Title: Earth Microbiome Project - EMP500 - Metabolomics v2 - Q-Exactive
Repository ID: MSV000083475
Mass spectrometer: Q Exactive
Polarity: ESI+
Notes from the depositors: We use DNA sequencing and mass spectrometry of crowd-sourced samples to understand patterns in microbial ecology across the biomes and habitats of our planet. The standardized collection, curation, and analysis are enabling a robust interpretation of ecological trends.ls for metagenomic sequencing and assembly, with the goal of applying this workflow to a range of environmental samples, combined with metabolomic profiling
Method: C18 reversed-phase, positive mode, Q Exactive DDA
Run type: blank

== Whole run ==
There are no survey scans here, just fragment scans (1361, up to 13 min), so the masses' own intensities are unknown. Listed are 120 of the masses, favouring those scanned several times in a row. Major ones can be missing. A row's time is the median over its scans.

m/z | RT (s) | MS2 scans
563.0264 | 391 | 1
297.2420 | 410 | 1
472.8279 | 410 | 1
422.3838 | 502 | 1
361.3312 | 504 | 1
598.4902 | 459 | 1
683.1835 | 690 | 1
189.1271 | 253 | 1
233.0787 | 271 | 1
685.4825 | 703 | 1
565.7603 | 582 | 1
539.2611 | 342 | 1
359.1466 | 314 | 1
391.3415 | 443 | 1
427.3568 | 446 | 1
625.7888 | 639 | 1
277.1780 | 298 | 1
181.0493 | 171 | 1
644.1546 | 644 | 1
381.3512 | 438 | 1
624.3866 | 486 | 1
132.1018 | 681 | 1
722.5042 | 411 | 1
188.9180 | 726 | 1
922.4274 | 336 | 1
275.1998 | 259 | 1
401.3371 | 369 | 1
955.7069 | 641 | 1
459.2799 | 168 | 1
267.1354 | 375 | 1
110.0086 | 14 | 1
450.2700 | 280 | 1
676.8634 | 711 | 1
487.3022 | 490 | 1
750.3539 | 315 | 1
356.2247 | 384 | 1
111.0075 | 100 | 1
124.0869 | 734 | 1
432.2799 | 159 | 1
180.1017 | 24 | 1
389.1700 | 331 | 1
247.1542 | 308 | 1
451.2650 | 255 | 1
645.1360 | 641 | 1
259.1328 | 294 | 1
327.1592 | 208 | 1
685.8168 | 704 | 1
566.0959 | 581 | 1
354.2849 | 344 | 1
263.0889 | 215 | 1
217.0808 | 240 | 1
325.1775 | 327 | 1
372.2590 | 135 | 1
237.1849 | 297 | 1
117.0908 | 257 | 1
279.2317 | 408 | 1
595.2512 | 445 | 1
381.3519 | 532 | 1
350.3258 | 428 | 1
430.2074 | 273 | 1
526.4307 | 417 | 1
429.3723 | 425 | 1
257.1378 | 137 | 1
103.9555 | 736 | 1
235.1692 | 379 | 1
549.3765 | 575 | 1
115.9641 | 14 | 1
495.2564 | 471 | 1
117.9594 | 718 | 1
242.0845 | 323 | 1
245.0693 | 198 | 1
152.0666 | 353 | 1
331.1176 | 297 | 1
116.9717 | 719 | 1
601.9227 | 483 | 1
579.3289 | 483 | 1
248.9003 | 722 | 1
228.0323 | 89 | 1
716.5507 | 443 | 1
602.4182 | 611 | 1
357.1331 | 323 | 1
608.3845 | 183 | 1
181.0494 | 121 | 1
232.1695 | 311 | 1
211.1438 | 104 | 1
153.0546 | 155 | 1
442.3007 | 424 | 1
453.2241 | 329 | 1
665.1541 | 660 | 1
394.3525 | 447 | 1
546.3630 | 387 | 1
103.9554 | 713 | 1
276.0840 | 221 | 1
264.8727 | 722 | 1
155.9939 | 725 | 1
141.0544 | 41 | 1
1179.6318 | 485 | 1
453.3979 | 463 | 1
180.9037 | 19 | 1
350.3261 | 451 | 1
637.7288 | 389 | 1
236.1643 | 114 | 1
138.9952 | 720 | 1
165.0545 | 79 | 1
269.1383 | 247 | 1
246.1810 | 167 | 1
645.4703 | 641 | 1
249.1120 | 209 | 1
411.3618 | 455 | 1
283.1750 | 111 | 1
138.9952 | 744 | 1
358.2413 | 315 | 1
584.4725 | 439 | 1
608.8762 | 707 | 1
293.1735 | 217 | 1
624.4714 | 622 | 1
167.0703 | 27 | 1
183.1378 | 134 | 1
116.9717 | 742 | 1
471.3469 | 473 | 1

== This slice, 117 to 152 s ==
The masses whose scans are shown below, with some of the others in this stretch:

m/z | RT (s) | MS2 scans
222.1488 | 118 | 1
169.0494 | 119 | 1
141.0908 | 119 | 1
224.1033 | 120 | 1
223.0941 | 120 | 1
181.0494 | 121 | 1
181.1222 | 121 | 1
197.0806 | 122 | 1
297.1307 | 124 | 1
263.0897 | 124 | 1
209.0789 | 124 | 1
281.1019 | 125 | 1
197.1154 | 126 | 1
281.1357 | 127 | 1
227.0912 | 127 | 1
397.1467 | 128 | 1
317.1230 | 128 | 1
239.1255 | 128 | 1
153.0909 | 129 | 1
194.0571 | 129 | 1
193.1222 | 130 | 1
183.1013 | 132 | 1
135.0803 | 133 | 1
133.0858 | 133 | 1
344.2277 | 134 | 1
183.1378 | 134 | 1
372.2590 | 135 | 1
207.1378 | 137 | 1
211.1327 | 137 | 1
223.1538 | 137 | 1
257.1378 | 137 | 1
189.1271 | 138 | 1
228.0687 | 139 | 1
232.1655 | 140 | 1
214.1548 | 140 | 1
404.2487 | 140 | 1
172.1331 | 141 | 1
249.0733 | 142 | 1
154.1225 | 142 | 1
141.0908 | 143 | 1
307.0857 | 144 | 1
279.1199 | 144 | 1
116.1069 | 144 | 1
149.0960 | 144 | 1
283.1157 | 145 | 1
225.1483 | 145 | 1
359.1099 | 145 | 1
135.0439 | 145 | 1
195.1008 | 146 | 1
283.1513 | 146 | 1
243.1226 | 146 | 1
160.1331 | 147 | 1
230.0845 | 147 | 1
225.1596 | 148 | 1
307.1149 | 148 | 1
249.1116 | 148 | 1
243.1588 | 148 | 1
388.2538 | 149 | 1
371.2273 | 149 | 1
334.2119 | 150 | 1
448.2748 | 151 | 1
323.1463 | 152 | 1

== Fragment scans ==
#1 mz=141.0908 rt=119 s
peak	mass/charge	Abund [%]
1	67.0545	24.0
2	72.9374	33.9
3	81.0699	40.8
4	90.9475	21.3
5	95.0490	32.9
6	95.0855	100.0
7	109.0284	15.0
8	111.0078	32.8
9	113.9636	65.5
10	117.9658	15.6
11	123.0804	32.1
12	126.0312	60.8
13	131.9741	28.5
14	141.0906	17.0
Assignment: Composition C8H13O2+; not identified further.

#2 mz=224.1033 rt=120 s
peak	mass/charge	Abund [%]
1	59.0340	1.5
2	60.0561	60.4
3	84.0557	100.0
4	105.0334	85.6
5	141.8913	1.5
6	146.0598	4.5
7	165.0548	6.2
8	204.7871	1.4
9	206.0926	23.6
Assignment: Losses from the precursor: H2O to 206.0926. Candidate ion formulas, none certain: C10H14N3O3+ 0.87. The first would be C10H13N3O3 as [M+H]+. Assuming C10H14N3O3+: peaks explained: 206.0926 C10H12N3O2+, 165.0548 C9H9O3+, 146.0598 C9H8NO+, 105.0334 C7H5O+, 84.0557 C3H6N3+.

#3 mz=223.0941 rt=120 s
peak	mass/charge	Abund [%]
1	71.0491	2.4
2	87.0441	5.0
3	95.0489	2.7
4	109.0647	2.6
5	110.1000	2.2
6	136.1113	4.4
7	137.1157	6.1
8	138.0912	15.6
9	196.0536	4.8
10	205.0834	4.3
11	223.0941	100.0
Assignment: Tentative composition C10H16NaO4+. A better scan would help confirm this.

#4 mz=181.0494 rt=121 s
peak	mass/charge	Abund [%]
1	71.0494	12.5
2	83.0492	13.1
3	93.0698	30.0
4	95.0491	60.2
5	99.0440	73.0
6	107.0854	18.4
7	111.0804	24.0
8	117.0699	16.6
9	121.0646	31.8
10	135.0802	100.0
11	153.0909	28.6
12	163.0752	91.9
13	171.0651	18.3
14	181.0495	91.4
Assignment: Composition C9H9O4+; not identified further.

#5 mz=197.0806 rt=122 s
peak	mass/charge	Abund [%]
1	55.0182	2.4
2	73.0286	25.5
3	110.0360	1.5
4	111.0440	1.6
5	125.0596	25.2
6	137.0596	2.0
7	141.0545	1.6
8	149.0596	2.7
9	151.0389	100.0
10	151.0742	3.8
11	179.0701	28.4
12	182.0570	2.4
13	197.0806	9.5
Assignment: [M+H]+ of C10H12O4; best candidate, uncertain: beta-Hydroxypropiovanillone, COc1cc(C(=O)CCO)ccc1O. Confidence 0.58. Class: Organooxygen compounds.
Candidates for C10H12O4 [M+H]+, with the chance of each: beta-Hydroxypropiovanillone, COc1cc(C(=O)CCO)ccc1O 0.58; 3-hydroxy-1-(3-hydroxy-4-methoxyphenyl)propan-1-one, COc1ccc(C(=O)CCO)cc1O 0.03; not listed 0.39
Annotated peaks: 73.0286 C3H5O2+ loss of C7H8O2; 125.0596 C7H9O2+ loss of C3H4O2; 151.0389 C8H7O3+ loss of C2H6O; 179.0701 C10H11O3+ loss of H2O; 197.0806 C10H13O4+ (precursor)

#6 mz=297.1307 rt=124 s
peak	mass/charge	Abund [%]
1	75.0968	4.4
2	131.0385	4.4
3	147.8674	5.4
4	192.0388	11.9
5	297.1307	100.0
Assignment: Tentative composition C13H22NaO6+. A better scan would help confirm this.

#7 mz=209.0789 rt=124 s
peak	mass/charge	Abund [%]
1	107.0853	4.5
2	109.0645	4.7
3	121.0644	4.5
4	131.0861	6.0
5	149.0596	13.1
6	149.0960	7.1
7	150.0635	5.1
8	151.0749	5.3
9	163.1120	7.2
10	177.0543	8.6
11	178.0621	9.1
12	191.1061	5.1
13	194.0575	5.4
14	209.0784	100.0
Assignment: Low-mass fragments fit 149.0960 C10H13O+, 121.0644 C8H9O+, 109.0645 C7H9O+, 107.0853 C8H11+.

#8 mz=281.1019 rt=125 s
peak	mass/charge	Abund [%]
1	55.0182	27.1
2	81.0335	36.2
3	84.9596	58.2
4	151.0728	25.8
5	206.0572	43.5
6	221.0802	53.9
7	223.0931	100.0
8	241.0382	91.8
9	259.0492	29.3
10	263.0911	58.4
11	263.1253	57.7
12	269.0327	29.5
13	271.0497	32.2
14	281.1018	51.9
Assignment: Composition C14H17O6+; not identified further. A better scan would help confirm this.

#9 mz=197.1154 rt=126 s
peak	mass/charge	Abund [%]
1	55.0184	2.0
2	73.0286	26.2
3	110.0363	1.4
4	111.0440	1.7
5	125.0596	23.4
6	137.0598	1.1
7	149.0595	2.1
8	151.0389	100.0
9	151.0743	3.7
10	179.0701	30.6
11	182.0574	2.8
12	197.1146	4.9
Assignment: Low-mass fragments fit 125.0596 C7H9O2+, 73.0286 C3H5O2+.

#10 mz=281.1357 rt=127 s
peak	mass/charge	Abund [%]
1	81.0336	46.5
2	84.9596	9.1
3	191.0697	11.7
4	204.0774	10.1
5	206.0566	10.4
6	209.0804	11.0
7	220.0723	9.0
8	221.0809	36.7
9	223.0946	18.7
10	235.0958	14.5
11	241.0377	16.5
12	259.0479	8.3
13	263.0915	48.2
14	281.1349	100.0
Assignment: Tentative composition C13H22NaO5+. This ion alone may not settle the call.

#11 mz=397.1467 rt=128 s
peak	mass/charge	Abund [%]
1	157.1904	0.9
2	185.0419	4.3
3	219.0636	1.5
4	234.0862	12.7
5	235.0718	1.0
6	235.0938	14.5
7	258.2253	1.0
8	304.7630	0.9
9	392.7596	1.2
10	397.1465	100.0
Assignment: Tentatively Dihydrosyringin, COc1cc(CCCO)cc(OC)c1OC1OC(CO)C(O)C(O)C1O or a related isomer (C17H26O9, [M+Na]+). Confidence 0.53. Class: Organooxygen compounds.
Annotated peaks: 185.0419 C6H10NaO5+; 219.0636 C10H12NaO4+ loss of C7H14O5; 234.0862 C11H15NaO4+•; 235.0938 C11H16NaO4+ loss of C6H10O5; 397.1465 C17H26NaO9+ (precursor)

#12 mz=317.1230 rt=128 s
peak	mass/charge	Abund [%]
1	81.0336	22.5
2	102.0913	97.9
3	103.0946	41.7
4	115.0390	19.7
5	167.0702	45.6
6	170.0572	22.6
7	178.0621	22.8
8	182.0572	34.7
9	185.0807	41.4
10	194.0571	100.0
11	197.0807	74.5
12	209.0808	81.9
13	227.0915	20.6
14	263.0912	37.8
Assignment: Ion C14H21O8+, likely [M+H]+ of C14H20O8; structure open. Confidence 0.94.
Annotated peaks: 81.0336 C5H5O+; 115.0390 C5H7O3+; 167.0702 C9H11O3+ loss of C5H10O5; 170.0572 C8H10O4+•; 178.0621 C10H10O3+•; 182.0572 C9H10O4+•; 185.0807 C9H13O4+ loss of C5H8O4; 194.0571 C10H10O4+•; 197.0807 C10H13O4+ loss of C4H8O4; 209.0808 C11H13O4+ loss of C3H8O4; 227.0915 C11H15O5+ loss of C3H6O3; 263.0912 C14H15O5+ loss of 3 H2O

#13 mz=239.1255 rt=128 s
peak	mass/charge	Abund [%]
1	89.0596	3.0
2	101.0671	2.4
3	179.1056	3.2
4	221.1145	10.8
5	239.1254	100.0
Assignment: Composition C11H20NaO4+; not identified further. Confidence 0.93.
Annotated peaks: 89.0596 C4H9O2+ loss of C7H11NaO2; 179.1056 C11H15O2+; 221.1145 C11H18NaO3+ loss of H2O; 239.1254 C11H20NaO4+ (precursor)

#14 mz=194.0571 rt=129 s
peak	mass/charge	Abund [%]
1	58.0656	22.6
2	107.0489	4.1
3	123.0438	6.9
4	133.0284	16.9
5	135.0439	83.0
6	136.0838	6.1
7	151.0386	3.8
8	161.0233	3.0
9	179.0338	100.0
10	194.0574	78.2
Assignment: Low-mass fragments fit 123.0438 C7H7O2+, 58.0656 C3H8N+. Candidate ion formulas, none certain: C6H13NO4P+ 0.23.

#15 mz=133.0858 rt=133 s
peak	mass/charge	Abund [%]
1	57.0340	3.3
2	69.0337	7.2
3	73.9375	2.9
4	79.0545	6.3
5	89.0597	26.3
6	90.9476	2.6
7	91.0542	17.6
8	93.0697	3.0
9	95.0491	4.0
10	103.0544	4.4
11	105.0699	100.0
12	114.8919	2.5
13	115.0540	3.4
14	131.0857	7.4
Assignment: Low-mass fragments fit 89.0597 C4H9O2+. Often a marker: 89.0597 (polyethylene glycol unit); isomers are possible.

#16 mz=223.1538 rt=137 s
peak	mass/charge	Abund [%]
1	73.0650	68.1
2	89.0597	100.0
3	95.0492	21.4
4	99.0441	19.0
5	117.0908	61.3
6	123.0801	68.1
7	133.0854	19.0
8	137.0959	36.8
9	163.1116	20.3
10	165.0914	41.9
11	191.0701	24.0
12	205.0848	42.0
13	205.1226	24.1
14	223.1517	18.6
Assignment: [M+H]+ of C10H22O5, probably 3,6,9,12-Tetraoxatetradecan-1-ol, CCOCCOCCOCCOCCO. Confidence 0.71. Class: Organooxygen compounds.
Candidates for C10H22O5 [M+H]+, with the chance of each: 3,6,9,12-Tetraoxatetradecan-1-ol, CCOCCOCCOCCOCCO 0.71; not listed 0.29
Annotated peaks: 73.0650 C4H9O+ (*CCOCC); 89.0597 C4H9O2+ loss of C6H14O3; 95.0492 C6H7O+; 99.0441 C5H7O2+; 117.0908 C6H13O2+ (*CCOCCOCC); 123.0801 C8H11O+; 133.0854 C6H13O3+ loss of C4H10O2; 137.0959 C9H13O+; 223.1517 C10H23O5+ (precursor)

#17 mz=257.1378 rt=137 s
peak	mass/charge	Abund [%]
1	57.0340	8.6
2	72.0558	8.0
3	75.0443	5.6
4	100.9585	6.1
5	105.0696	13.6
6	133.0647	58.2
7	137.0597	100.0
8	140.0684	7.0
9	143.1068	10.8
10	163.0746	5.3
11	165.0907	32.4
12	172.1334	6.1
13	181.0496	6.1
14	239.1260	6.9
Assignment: [M+H]+ of C13H20O5; best candidate, uncertain: 2-[4-(3-Hydroxypropyl)-2-methoxyphenoxy]-1,3-propanediol, COc1cc(CCCO)ccc1OC(CO)CO. Confidence 0.63.
Candidates for C13H20O5 [M+H]+, with the chance of each: 2-[4-(3-Hydroxypropyl)-2-methoxyphenoxy]-1,3-propanediol, COc1cc(CCCO)ccc1OC(CO)CO 0.63; not listed 0.37
Annotated peaks: 57.0340 C3H5O+; 75.0443 C3H7O2+ loss of C10H14O3; 105.0696 C8H9+ loss of C5H12O5; 133.0647 C9H9O+; 137.0597 C8H9O2+ loss of C5H12O3; 143.1068 C8H15O2+ loss of C5H6O3; 163.0746 C10H11O2+; 165.0907 C10H13O2+ loss of C3H8O3

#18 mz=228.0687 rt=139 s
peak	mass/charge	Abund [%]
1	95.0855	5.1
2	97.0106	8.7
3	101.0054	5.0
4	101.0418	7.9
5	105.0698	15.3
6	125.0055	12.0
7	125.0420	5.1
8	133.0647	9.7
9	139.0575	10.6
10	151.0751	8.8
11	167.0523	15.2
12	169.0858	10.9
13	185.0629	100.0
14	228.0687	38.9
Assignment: Composition C10H14NO3S+; not identified further. Confidence 0.98.
Annotated peaks: 95.0855 C7H11+ loss of C3H3NO3S; 97.0106 C5H5S+ loss of C5H9NO3; 101.0054 C4H5OS+ loss of C6H9NO2; 101.0418 C5H9S+ loss of C5H5NO3; 105.0698 C8H9+ loss of C2H5NO3S; 125.0055 C6H5OS+ loss of C4H9NO2; 125.0420 C7H9S+ loss of C3H5NO3; 133.0647 C9H9O+ loss of CH5NO2S; 139.0575 C8H11S+ loss of C2H3NO3; 151.0751 C9H11O2+ loss of CH3NOS; 167.0523 C9H11OS+ loss of CH3NO2; 169.0858 C9H13O3+ loss of CHNS; 185.0629 C9H13O2S+ loss of HNCO; 228.0687 C10H14NO3S+ (precursor)

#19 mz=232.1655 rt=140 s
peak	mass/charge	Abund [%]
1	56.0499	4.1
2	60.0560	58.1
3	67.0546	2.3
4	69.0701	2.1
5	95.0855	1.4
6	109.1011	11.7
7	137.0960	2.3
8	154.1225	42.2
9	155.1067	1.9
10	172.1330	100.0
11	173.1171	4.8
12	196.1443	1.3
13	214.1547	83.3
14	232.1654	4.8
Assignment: Ion C10H22N3O3+, likely [M+H]+ of C10H21N3O3; structure open. Confidence 0.94.
Annotated peaks: 56.0499 C3H6N+ loss of C7H16N2O3; 109.1011 C8H13+ loss of C2H9N3O3; 154.1225 C9H16NO+ loss of CH6N2O2; 172.1330 C9H18NO2+ loss of CH4N2O; 173.1171 C9H17O3+ loss of CH5N3; 214.1547 C10H20N3O2+ loss of H2O; 232.1654 C10H22N3O3+ (precursor)

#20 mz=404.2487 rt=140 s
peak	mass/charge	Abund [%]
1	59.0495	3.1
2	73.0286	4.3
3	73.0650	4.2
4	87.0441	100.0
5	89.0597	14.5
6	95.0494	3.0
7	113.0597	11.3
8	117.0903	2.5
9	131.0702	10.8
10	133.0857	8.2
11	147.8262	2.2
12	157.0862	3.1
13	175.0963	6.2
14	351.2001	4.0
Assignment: Low-mass fragments fit 133.0857 C6H13O3+, 131.0702 C6H11O3+, 113.0597 C6H9O2+, 89.0597 C4H9O2+, 87.0441 C4H7O2+.

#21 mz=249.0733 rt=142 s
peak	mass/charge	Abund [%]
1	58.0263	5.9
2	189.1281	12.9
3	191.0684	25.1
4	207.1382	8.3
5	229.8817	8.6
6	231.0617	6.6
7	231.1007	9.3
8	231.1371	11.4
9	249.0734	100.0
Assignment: Tentative composition C11H14NaO5+.

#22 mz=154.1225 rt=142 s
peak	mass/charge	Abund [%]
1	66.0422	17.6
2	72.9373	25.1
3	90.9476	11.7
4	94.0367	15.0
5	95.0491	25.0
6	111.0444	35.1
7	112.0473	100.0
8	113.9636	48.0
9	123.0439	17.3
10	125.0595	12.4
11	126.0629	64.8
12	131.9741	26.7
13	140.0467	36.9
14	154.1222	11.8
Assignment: Tentative composition C9H16NO+. Much of the strong signal is not assigned to this ion.

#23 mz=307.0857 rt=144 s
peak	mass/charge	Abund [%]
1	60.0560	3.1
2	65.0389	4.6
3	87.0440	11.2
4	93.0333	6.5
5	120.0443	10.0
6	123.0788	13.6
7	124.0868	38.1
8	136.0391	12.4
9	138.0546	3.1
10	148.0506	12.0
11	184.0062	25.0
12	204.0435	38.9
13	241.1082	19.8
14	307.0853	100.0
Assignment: [M+H]+ of C13H14N4O3S, probably Cc1cc(C)nc(NS(=O)(=O)c2ccc(NC=O)cc2)n1. Confidence 0.73. Class: Benzene and substituted derivatives.
Candidates for C13H14N4O3S [M+H]+, with the chance of each: Cc1cc(C)nc(NS(=O)(=O)c2ccc(NC=O)cc2)n1 0.73; not listed 0.27
Annotated peaks: 65.0389 C5H5+; 87.0440 C4H7O2+; 93.0333 C6H5O+; 120.0443 C7H6NO+ (*c1ccc(NC=O)cc1); 123.0788 C6H9N3+•; 124.0868 C6H10N3+ (*Nc1nc(C)cc(C)n1); 136.0391 C7H6NO2+ loss of C6H9N3OS; 138.0546 C7H8NO2+ loss of C6H7N3OS; 148.0506 C7H6N3O+ loss of C6H9NO2S; 184.0062 C7H6NO3S+ (*S(=O)(=O)c1ccc(NC=O)cc1); 204.0435 C6H10N3O3S+ loss of C7H5N; 241.1082 C13H13N4O+ loss of H2O2S; 307.0853 C13H15N4O3S+ (precursor)

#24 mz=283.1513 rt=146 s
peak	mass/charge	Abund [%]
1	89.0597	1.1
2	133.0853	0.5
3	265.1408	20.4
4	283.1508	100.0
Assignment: Composition C13H24NaO5+; not identified further. Confidence 0.91.
Annotated peaks: 89.0597 C4H9O2+ loss of C9H15NaO3; 265.1408 C13H22NaO4+ loss of H2O; 283.1508 C13H24NaO5+ (precursor)

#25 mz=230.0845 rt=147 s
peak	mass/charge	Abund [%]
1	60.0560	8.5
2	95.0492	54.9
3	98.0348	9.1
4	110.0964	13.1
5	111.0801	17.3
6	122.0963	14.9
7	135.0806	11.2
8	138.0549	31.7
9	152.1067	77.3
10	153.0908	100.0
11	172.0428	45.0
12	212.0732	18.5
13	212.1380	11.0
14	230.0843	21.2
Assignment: Tentative composition C10H16NO3S+. Confidence 0.70.
Candidates for C10H15NO3S [M+H]+, with the chance of each: N-[(5-methylfuran-2-yl)methyl]-1,1-dioxothiolan-3-amine, Cc1ccc(CNC2CCS(=O)(=O)C2)o1 0.13; not listed 0.87
Annotated peaks: 95.0492 C6H7O+ loss of C4H9NO2S; 110.0964 C7H12N+ loss of C3H4O3S; 111.0801 C7H11O+ loss of C3H5NO2S; 122.0963 C8H12N+ loss of C2H4O3S; 135.0806 C9H11O+ loss of CH5NO2S; 138.0549 C7H8NO2+ loss of C3H8OS; 152.1067 C9H14NO+ loss of CH2O2S; 153.0908 C9H13O2+ loss of CH3NOS; 172.0428 C7H10NO2S+ loss of C3H6O; 212.0732 C10H14NO2S+ loss of H2O; 230.0843 C10H16NO3S+ (precursor)

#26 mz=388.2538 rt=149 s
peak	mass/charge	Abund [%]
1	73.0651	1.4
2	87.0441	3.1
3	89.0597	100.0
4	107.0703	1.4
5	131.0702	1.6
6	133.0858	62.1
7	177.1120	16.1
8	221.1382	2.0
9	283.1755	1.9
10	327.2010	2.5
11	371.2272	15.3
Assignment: Octaethylene glycol, OCCOCCOCCOCCOCCOCCOCCOCCO; C16H34O9, [M+NH4]+. No standard was run. Confidence 0.91. Class: Organooxygen compounds.
Candidates for C16H34O9 [M+NH4]+, with the chance of each: Octaethylene glycol, OCCOCCOCCOCCOCCOCCOCCOCCO 0.91; not listed 0.09
Annotated peaks: 89.0597 C4H9O2+ (*CCOCCO); 133.0858 C6H13O3+ (*CCOCCOCCO); 177.1120 C8H17O4+ (*CCOCCOCCOCCO); 371.2272 C16H35O9+ loss of NH3

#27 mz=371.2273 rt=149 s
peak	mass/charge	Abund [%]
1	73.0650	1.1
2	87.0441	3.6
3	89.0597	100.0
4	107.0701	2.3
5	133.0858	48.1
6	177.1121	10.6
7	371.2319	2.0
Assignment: Comes out with scan 26, and together they fit one molecule, C16H34O9, as [M+NH4]+ there and [M+H]+ here. The ion is then C16H35O9+.
Annotated peaks: 89.0597 C4H9O2+; 133.0858 C6H13O3+; 177.1121 C8H17O4+ loss of C8H18O5

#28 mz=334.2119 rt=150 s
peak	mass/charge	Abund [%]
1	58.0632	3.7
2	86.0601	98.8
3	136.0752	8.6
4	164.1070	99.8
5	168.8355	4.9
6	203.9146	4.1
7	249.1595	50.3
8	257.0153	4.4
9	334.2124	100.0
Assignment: Ion C18H28N3O3+, likely [M+H]+ of C18H27N3O3; structure open. Confidence 0.82.
Annotated peaks: 86.0601 C4H8NO+; 136.0752 C8H10NO+ loss of C10H18N2O2; 164.1070 C10H14NO+ loss of C8H14N2O2; 249.1595 C14H21N2O2+ loss of C4H7NO; 334.2124 C18H28N3O3+ (precursor)

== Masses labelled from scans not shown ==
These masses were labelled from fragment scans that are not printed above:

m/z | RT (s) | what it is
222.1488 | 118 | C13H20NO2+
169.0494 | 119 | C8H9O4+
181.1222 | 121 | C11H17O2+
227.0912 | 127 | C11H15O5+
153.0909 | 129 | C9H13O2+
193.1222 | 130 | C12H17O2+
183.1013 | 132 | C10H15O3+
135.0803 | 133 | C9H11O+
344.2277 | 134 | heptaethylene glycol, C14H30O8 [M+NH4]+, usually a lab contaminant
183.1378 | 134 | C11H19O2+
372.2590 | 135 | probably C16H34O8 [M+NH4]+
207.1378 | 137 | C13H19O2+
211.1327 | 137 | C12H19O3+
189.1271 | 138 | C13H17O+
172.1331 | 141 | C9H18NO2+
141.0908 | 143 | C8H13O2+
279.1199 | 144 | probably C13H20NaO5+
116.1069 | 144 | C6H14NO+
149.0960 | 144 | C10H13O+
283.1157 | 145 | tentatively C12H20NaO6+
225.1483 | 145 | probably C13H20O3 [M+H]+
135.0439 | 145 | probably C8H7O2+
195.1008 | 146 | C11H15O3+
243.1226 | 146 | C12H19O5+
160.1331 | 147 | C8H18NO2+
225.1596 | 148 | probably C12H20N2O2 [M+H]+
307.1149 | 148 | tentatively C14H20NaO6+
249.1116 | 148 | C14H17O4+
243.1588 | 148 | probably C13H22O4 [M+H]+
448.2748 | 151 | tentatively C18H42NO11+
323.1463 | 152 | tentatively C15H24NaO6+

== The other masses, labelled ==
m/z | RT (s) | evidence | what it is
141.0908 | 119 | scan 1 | probably C8H13O2+
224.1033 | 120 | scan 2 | not assigned
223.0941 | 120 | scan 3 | tentatively C10H16NaO4+
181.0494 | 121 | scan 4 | probably C9H9O4+
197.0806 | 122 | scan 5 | tentatively beta-Hydroxypropiovanillone, C10H12O4 [M+H]+
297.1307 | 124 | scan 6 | tentatively C13H22NaO6+
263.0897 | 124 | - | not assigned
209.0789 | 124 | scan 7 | not assigned
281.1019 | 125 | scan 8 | probably C14H17O6+
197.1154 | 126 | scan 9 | not assigned
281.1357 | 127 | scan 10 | tentatively C13H22NaO5+
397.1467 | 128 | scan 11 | tentatively Dihydrosyringin or an isomer, C17H26O9 [M+Na]+
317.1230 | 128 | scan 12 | probably C14H20O8 [M+H]+
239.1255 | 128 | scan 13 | C11H20NaO4+
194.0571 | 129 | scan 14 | not assigned
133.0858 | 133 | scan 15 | not assigned
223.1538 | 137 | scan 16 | likely 3,6,9,12-Tetraoxatetradecan-1-ol, C10H22O5 [M+H]+, usually a lab contaminant
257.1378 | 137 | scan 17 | tentatively 2-[4-(3-Hydroxypropyl)-2-methoxyphenoxy]-1,3-propanediol, C13H20O5 [M+H]+
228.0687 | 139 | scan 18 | C10H14NO3S+
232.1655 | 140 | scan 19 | probably C10H21N3O3 [M+H]+
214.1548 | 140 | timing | probably [M+H-H2O]+ of the molecule that gives 232.1655 (C10H21N3O3)
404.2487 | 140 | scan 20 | not assigned
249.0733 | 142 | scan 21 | tentatively C11H14NaO5+
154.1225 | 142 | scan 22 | tentatively C9H16NO+ (the spectrum may be mixed)
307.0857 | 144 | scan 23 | likely Cc1cc(C)nc(NS(=O)(=O)c2ccc(NC=O)cc2)n1, C13H14N4O3S [M+H]+
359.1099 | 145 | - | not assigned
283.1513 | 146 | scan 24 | C13H24NaO5+
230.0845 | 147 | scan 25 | tentatively C10H16NO3S+
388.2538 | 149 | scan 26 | Octaethylene glycol, C16H34O9 [M+NH4]+, usually a lab contaminant
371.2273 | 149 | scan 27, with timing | probably [M+H]+ of the molecule that gives 388.2538 (Octaethylene glycol), usually a lab contaminant
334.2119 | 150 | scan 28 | probably C18H27N3O3 [M+H]+

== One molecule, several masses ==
- At 140 s, 2 masses probably come from one molecule, C10H21N3O3: 232.1655 [M+H]+ and 214.1548 [M+H-H2O]+.
- At 149 s, 2 masses probably come from one molecule, Octaethylene glycol (C16H34O9), usually a lab contaminant: 388.2538 [M+NH4]+ and 371.2273 [M+H]+.